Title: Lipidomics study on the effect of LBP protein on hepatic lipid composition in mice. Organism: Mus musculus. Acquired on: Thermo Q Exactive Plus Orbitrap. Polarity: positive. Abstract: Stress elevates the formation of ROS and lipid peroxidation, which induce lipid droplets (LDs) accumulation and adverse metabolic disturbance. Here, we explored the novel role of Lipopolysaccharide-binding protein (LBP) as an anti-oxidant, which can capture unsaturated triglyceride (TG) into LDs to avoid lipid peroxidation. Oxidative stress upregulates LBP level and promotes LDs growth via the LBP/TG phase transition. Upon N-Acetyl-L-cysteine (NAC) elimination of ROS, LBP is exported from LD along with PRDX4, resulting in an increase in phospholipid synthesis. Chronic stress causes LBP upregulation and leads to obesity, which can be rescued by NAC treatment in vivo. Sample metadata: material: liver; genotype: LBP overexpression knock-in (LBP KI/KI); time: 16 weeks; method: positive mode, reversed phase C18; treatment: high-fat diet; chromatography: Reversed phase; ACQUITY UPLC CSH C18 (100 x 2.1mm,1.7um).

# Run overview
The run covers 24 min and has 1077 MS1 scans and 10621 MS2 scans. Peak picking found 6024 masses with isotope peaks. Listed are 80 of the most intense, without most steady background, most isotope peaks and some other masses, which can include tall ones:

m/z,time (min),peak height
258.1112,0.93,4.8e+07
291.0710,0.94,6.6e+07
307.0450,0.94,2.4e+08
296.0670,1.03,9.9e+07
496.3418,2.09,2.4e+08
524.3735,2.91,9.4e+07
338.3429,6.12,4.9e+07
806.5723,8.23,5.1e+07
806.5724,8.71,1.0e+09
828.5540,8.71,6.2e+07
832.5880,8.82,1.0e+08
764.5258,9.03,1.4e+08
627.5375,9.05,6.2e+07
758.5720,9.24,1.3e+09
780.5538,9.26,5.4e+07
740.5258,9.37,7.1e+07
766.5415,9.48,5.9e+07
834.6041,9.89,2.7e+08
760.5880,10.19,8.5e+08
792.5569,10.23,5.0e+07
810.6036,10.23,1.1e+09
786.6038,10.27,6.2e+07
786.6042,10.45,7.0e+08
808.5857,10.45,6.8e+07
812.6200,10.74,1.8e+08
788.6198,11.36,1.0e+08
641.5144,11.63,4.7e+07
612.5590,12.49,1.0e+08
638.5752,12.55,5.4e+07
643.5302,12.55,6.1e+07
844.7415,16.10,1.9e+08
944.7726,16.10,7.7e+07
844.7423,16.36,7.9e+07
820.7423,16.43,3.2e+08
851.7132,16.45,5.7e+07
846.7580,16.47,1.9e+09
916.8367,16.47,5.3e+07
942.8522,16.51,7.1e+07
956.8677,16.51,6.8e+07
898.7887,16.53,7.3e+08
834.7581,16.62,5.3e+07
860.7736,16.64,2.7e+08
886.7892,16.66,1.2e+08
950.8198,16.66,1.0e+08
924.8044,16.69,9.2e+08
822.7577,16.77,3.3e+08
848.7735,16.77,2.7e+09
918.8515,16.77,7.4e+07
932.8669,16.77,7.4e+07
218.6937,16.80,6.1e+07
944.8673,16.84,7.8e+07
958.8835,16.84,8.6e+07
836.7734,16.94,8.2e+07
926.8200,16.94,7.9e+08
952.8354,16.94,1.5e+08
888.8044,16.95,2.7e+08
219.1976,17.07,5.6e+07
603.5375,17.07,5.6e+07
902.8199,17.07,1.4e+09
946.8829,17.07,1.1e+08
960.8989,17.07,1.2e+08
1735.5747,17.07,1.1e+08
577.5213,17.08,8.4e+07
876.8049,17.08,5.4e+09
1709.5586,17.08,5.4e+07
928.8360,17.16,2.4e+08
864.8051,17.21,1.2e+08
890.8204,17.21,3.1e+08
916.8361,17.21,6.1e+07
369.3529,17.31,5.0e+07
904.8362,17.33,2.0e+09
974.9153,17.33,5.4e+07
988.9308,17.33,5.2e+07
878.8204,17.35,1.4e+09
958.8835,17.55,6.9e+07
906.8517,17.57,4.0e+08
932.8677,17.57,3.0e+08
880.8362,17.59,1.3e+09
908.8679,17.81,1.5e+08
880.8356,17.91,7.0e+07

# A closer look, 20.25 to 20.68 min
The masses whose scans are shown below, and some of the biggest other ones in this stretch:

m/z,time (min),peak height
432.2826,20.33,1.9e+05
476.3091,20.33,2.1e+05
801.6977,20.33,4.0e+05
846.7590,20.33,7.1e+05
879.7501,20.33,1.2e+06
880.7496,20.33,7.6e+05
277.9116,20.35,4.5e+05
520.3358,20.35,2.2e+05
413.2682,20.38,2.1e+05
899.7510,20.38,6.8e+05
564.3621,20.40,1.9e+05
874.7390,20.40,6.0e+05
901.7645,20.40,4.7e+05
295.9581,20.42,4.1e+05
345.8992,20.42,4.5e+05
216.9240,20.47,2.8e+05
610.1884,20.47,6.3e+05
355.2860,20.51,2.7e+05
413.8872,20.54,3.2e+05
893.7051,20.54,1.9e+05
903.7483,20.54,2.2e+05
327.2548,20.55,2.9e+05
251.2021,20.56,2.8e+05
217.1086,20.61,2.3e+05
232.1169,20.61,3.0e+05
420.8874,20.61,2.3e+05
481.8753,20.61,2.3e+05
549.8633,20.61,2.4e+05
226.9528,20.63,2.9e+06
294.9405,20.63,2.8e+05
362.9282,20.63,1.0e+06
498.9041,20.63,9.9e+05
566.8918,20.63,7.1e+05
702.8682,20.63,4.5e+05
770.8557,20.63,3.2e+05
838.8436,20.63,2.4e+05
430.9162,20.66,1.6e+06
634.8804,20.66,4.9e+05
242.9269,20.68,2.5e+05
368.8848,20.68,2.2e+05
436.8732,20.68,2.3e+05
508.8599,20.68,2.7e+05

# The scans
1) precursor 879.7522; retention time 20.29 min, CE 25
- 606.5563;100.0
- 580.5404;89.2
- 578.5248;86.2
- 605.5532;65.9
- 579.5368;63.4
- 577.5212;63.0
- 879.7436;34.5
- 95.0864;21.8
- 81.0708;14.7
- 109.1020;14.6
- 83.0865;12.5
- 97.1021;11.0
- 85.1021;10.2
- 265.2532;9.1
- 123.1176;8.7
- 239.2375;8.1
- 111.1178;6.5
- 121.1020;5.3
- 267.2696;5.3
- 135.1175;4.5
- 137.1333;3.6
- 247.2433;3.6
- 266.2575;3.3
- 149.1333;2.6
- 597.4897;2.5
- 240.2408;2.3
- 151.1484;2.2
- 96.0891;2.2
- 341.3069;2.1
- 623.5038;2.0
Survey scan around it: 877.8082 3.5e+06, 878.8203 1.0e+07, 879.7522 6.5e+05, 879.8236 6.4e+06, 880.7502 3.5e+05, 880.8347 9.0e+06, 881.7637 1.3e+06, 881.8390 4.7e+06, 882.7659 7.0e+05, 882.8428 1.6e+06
Fragments with one fitting formula: 123.1176 C9H15+, 111.1178 C8H15+, 109.1020 C8H13+, 97.1021 C7H13+, 95.0864 C7H11+, 85.1021 C6H13+, 83.0865 C6H11+, 81.0708 C6H9+. The spectrum may be mixed.

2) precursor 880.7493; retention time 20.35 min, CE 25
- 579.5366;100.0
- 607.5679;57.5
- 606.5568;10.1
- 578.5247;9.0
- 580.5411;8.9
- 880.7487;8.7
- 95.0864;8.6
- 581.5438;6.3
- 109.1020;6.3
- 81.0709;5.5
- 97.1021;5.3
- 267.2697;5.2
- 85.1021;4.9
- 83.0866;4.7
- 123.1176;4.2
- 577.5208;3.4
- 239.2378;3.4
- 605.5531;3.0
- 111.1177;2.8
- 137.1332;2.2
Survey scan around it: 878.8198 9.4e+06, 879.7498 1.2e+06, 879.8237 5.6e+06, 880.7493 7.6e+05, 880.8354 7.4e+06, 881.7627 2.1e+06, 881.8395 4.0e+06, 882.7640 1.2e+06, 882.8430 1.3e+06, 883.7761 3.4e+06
Fragments with one fitting formula: 109.1020 C8H13+, 97.1021 C7H13+, 95.0864 C7H11+, 81.0709 C6H9+. The spectrum may be mixed.

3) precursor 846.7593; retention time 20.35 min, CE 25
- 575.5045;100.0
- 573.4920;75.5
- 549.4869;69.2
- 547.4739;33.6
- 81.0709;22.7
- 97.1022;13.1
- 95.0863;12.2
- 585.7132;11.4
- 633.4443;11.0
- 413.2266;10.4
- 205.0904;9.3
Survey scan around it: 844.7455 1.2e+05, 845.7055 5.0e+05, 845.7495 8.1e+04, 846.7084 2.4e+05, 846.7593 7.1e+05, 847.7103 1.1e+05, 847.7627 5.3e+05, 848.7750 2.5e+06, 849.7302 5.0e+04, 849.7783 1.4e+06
Tentative composition C53H100NO6+. The call may need more than this one scan.

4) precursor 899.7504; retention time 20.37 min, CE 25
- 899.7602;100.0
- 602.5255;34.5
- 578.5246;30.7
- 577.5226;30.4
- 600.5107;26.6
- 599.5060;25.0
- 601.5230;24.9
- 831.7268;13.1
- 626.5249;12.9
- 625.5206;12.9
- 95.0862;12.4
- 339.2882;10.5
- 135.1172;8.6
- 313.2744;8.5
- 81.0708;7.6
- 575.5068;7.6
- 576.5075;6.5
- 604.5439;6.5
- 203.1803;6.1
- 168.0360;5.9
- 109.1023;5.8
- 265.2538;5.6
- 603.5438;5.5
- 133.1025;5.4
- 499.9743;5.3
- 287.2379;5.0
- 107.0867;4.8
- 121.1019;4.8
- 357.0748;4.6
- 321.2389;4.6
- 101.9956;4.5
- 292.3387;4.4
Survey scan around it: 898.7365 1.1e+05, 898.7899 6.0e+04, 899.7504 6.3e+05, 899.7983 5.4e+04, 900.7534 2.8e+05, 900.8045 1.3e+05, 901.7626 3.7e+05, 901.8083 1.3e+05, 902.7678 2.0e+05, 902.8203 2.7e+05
Fragments with one fitting formula: 133.1025 C10H13+, 109.1023 C8H13+, 107.0867 C8H11+, 95.0862 C7H11+, 81.0708 C6H9+.

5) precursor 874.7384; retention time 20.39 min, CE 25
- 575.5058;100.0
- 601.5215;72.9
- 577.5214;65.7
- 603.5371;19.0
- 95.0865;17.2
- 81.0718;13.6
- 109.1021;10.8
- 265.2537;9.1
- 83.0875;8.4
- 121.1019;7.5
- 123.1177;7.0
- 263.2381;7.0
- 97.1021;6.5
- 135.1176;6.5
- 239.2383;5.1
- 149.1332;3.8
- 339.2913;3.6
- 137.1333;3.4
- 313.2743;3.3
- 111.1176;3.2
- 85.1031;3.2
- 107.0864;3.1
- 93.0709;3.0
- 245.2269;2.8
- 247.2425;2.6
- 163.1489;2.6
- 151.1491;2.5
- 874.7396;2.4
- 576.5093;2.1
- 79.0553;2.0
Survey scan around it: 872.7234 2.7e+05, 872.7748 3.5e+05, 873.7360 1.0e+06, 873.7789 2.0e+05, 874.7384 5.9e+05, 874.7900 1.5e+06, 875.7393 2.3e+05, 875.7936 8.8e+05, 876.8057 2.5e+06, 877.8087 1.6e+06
Fragments with one fitting formula: 135.1176 C10H15+, 123.1177 C9H15+, 109.1021 C8H13+, 97.1021 C7H13+, 95.0865 C7H11+. The spectrum may be mixed.

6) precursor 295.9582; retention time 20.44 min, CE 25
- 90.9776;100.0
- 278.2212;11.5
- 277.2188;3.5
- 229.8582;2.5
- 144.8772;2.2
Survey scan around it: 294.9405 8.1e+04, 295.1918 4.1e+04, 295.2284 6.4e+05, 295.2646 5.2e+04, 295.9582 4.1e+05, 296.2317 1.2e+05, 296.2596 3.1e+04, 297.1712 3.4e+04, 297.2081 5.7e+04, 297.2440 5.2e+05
Reads as inorganic or metal-containing ion. (p = 0.80)

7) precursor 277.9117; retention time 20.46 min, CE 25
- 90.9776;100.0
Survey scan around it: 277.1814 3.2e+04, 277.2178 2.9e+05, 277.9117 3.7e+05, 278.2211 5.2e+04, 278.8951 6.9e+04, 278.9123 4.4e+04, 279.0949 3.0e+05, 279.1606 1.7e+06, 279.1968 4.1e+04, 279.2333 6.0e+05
Reads as inorganic or metal-containing ion. This scan alone may not settle the call. (p = 0.78)

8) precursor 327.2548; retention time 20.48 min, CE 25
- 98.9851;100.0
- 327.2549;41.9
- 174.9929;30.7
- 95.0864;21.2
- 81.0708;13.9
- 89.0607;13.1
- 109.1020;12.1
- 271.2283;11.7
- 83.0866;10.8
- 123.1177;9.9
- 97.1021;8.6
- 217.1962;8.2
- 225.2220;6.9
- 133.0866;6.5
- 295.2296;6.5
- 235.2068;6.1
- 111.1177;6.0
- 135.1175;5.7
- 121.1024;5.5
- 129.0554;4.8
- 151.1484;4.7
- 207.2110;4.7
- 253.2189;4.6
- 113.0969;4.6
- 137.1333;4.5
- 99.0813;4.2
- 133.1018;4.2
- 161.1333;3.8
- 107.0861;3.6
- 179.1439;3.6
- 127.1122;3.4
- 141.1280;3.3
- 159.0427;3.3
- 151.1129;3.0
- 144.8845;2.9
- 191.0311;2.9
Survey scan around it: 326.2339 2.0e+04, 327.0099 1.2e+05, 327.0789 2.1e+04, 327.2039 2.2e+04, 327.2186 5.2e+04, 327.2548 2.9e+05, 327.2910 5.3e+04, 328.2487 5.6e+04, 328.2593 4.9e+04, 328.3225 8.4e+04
Composition C19H35O4+; not identified further. This scan alone may not settle the call. The spectrum may be mixed.

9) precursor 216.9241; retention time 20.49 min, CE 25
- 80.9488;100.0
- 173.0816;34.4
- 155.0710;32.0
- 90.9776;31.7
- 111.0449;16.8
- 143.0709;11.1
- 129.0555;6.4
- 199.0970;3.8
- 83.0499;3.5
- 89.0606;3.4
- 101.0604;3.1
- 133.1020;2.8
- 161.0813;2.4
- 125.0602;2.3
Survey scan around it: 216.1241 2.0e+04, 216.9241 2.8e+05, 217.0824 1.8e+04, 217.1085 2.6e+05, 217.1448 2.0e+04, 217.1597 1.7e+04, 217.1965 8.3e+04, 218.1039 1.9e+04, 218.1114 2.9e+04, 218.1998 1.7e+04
Likely salt cluster ion: C2H2O4ClNa4+. (p = 0.97) The spectrum may be mixed.

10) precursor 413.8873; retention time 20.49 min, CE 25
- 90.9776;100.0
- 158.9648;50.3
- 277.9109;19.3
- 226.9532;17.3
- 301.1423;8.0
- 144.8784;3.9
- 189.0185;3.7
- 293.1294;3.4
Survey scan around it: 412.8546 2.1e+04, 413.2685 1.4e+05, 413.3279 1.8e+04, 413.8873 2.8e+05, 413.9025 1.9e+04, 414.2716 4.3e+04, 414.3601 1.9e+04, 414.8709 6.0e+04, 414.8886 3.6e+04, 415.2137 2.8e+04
Reads as inorganic or metal-containing ion. (p = 0.80)

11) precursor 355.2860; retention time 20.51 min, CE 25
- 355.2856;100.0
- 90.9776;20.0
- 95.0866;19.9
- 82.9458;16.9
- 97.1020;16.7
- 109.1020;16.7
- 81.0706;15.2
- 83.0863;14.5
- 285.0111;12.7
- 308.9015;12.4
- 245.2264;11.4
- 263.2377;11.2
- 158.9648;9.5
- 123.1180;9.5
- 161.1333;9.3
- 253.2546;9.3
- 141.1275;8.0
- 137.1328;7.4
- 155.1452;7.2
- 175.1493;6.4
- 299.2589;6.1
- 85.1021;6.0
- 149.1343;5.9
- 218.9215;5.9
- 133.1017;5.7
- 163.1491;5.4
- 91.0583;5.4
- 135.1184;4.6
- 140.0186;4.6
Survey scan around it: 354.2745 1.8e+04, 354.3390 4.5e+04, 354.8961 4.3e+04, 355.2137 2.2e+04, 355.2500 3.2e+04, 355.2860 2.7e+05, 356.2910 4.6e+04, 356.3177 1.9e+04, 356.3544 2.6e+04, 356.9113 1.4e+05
Tentative composition C21H39O4+. (p = 0.67).
Fragment ions: 81.0706: C6H9+; 83.0863: C6H11+; 85.1021: C6H13+; 95.0866: C7H11+; 97.1020: C7H13+; 109.1020: C8H13+; 123.1180: C9H15+; 133.1017: C10H13+; 135.1184: C10H15+; 137.1328: C10H17+; 149.1343: C11H17+; 155.1452: C10H19O+; 161.1333: C12H17+; 163.1491: C12H19+; 175.1493: C13H19+; 253.2546: C17H33O+; 355.2856: precursor

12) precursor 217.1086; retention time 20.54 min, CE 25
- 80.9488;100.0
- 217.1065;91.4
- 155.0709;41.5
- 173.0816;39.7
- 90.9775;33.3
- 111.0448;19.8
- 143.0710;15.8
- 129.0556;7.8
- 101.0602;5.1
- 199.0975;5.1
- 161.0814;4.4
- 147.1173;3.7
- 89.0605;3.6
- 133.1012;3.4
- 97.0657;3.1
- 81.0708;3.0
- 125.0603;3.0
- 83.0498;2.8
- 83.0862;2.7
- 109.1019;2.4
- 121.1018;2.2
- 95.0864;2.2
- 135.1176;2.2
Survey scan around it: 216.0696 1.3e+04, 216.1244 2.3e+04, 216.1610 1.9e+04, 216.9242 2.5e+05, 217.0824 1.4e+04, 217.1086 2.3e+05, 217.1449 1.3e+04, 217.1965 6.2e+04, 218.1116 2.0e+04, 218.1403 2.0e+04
Fragments with one fitting formula: 129.0556 C6H9O3+, 111.0448 C6H7O2+, 101.0602 C5H9O2+. The spectrum may be mixed.

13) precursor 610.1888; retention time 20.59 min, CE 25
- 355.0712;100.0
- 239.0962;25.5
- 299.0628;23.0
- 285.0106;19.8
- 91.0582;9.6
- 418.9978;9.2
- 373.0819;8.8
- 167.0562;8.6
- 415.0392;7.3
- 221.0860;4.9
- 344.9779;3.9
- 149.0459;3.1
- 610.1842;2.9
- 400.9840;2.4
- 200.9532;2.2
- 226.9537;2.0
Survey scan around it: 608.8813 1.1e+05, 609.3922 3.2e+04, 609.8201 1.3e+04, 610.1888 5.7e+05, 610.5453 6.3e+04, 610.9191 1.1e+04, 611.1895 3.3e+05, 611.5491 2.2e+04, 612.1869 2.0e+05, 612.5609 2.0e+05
Reads as siloxane background ion. (p = 0.95)

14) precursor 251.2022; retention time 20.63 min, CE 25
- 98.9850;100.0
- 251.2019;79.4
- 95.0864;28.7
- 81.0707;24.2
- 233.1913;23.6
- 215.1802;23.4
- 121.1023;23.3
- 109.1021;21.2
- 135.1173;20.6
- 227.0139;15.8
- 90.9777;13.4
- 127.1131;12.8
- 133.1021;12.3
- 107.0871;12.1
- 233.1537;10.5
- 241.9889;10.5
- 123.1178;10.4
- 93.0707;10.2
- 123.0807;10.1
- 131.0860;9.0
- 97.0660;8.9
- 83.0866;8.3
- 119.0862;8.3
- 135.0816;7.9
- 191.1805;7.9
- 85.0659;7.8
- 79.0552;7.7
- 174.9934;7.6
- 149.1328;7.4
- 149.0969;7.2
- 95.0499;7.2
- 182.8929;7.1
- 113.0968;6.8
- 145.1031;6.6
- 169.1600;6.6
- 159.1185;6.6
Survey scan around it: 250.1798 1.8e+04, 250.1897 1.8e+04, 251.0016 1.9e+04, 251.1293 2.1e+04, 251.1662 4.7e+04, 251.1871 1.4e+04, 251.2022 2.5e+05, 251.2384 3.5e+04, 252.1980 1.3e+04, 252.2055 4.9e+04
Composition C16H27O2+; not identified further. (p = 1.00).
Fragment ions: 79.0552: C6H7+; 81.0707: C6H9+; 83.0866: C6H11+; 85.0659: C5H9O+; 93.0707: C7H9+; 95.0499: C6H7O+; 95.0864: C7H11+; 97.0660: C6H9O+; 107.0871: C8H11+; 109.1021: C8H13+; 113.0968: C7H13O+; 119.0862: C9H11+; 123.0807: C8H11O+; 123.1178: C9H15+; 127.1131: C8H15O+; 131.0860: C10H11+; 133.1021: C10H13+; 135.0816: C9H11O+; 135.1173: C10H15+; 149.0969: C10H13O+; 149.1328: C11H17+; 169.1600: C11H21O+ (loss of C5H6O); 191.1805: C14H23+ (loss of C2H4O2); 233.1913: C16H25O+ (loss of H2O); 251.2019: precursor

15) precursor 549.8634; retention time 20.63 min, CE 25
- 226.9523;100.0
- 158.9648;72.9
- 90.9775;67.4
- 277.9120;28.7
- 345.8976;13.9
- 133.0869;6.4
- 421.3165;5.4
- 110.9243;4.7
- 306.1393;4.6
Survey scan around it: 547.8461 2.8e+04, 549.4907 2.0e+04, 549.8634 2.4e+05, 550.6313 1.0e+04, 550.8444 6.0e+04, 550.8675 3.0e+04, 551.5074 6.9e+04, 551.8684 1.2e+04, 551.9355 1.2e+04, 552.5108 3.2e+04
Reads as inorganic or metal-containing ion. (p = 0.80)

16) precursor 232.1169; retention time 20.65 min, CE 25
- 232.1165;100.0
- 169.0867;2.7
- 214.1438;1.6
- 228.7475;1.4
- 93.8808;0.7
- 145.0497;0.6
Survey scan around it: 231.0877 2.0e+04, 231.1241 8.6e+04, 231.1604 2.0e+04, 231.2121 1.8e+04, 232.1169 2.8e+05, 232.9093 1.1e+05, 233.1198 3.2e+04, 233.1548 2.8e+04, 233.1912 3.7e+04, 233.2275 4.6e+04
Tentative composition C8H19NNaO5+. This ion alone may not settle the call.

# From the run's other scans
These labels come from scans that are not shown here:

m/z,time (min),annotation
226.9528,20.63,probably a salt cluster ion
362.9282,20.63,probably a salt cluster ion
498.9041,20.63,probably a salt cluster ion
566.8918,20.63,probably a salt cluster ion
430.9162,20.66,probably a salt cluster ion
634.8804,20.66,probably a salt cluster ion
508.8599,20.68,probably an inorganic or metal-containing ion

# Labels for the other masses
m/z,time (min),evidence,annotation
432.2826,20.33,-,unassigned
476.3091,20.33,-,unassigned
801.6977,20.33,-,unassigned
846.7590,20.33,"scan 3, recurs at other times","tentatively C53H100NO6+ (perhaps background, or a peak's tail)"
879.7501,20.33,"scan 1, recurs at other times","unassigned (perhaps background, or a peak's tail)"
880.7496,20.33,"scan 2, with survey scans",probably an isotope peak of 879.7501
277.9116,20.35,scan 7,probably an inorganic or metal-containing ion
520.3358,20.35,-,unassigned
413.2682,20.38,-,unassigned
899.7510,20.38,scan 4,unassigned
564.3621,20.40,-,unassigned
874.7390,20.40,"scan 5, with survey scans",probably an isotope peak of 873.7355
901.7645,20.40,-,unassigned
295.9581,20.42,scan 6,probably an inorganic or metal-containing ion
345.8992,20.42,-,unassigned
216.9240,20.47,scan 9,probably a salt cluster ion
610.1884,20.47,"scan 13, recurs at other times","probably a siloxane background ion (perhaps background, or a peak's tail)"
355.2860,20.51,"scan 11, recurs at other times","tentatively C21H39O4+ (perhaps background, or a peak's tail)"
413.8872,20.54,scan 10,probably an inorganic or metal-containing ion
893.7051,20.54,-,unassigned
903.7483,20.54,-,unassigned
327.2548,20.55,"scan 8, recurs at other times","probably C19H35O4+ (the spectrum may be mixed) (perhaps background, or a peak's tail)"
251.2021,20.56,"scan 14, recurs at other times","C16H27O2+ (perhaps background, or a peak's tail)"
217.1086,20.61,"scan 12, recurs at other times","unassigned (perhaps background, or a peak's tail)"
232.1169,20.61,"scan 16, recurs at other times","tentatively C8H19NNaO5+ (perhaps background, or a peak's tail)"
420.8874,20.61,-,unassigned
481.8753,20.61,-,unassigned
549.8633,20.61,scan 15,probably an inorganic or metal-containing ion
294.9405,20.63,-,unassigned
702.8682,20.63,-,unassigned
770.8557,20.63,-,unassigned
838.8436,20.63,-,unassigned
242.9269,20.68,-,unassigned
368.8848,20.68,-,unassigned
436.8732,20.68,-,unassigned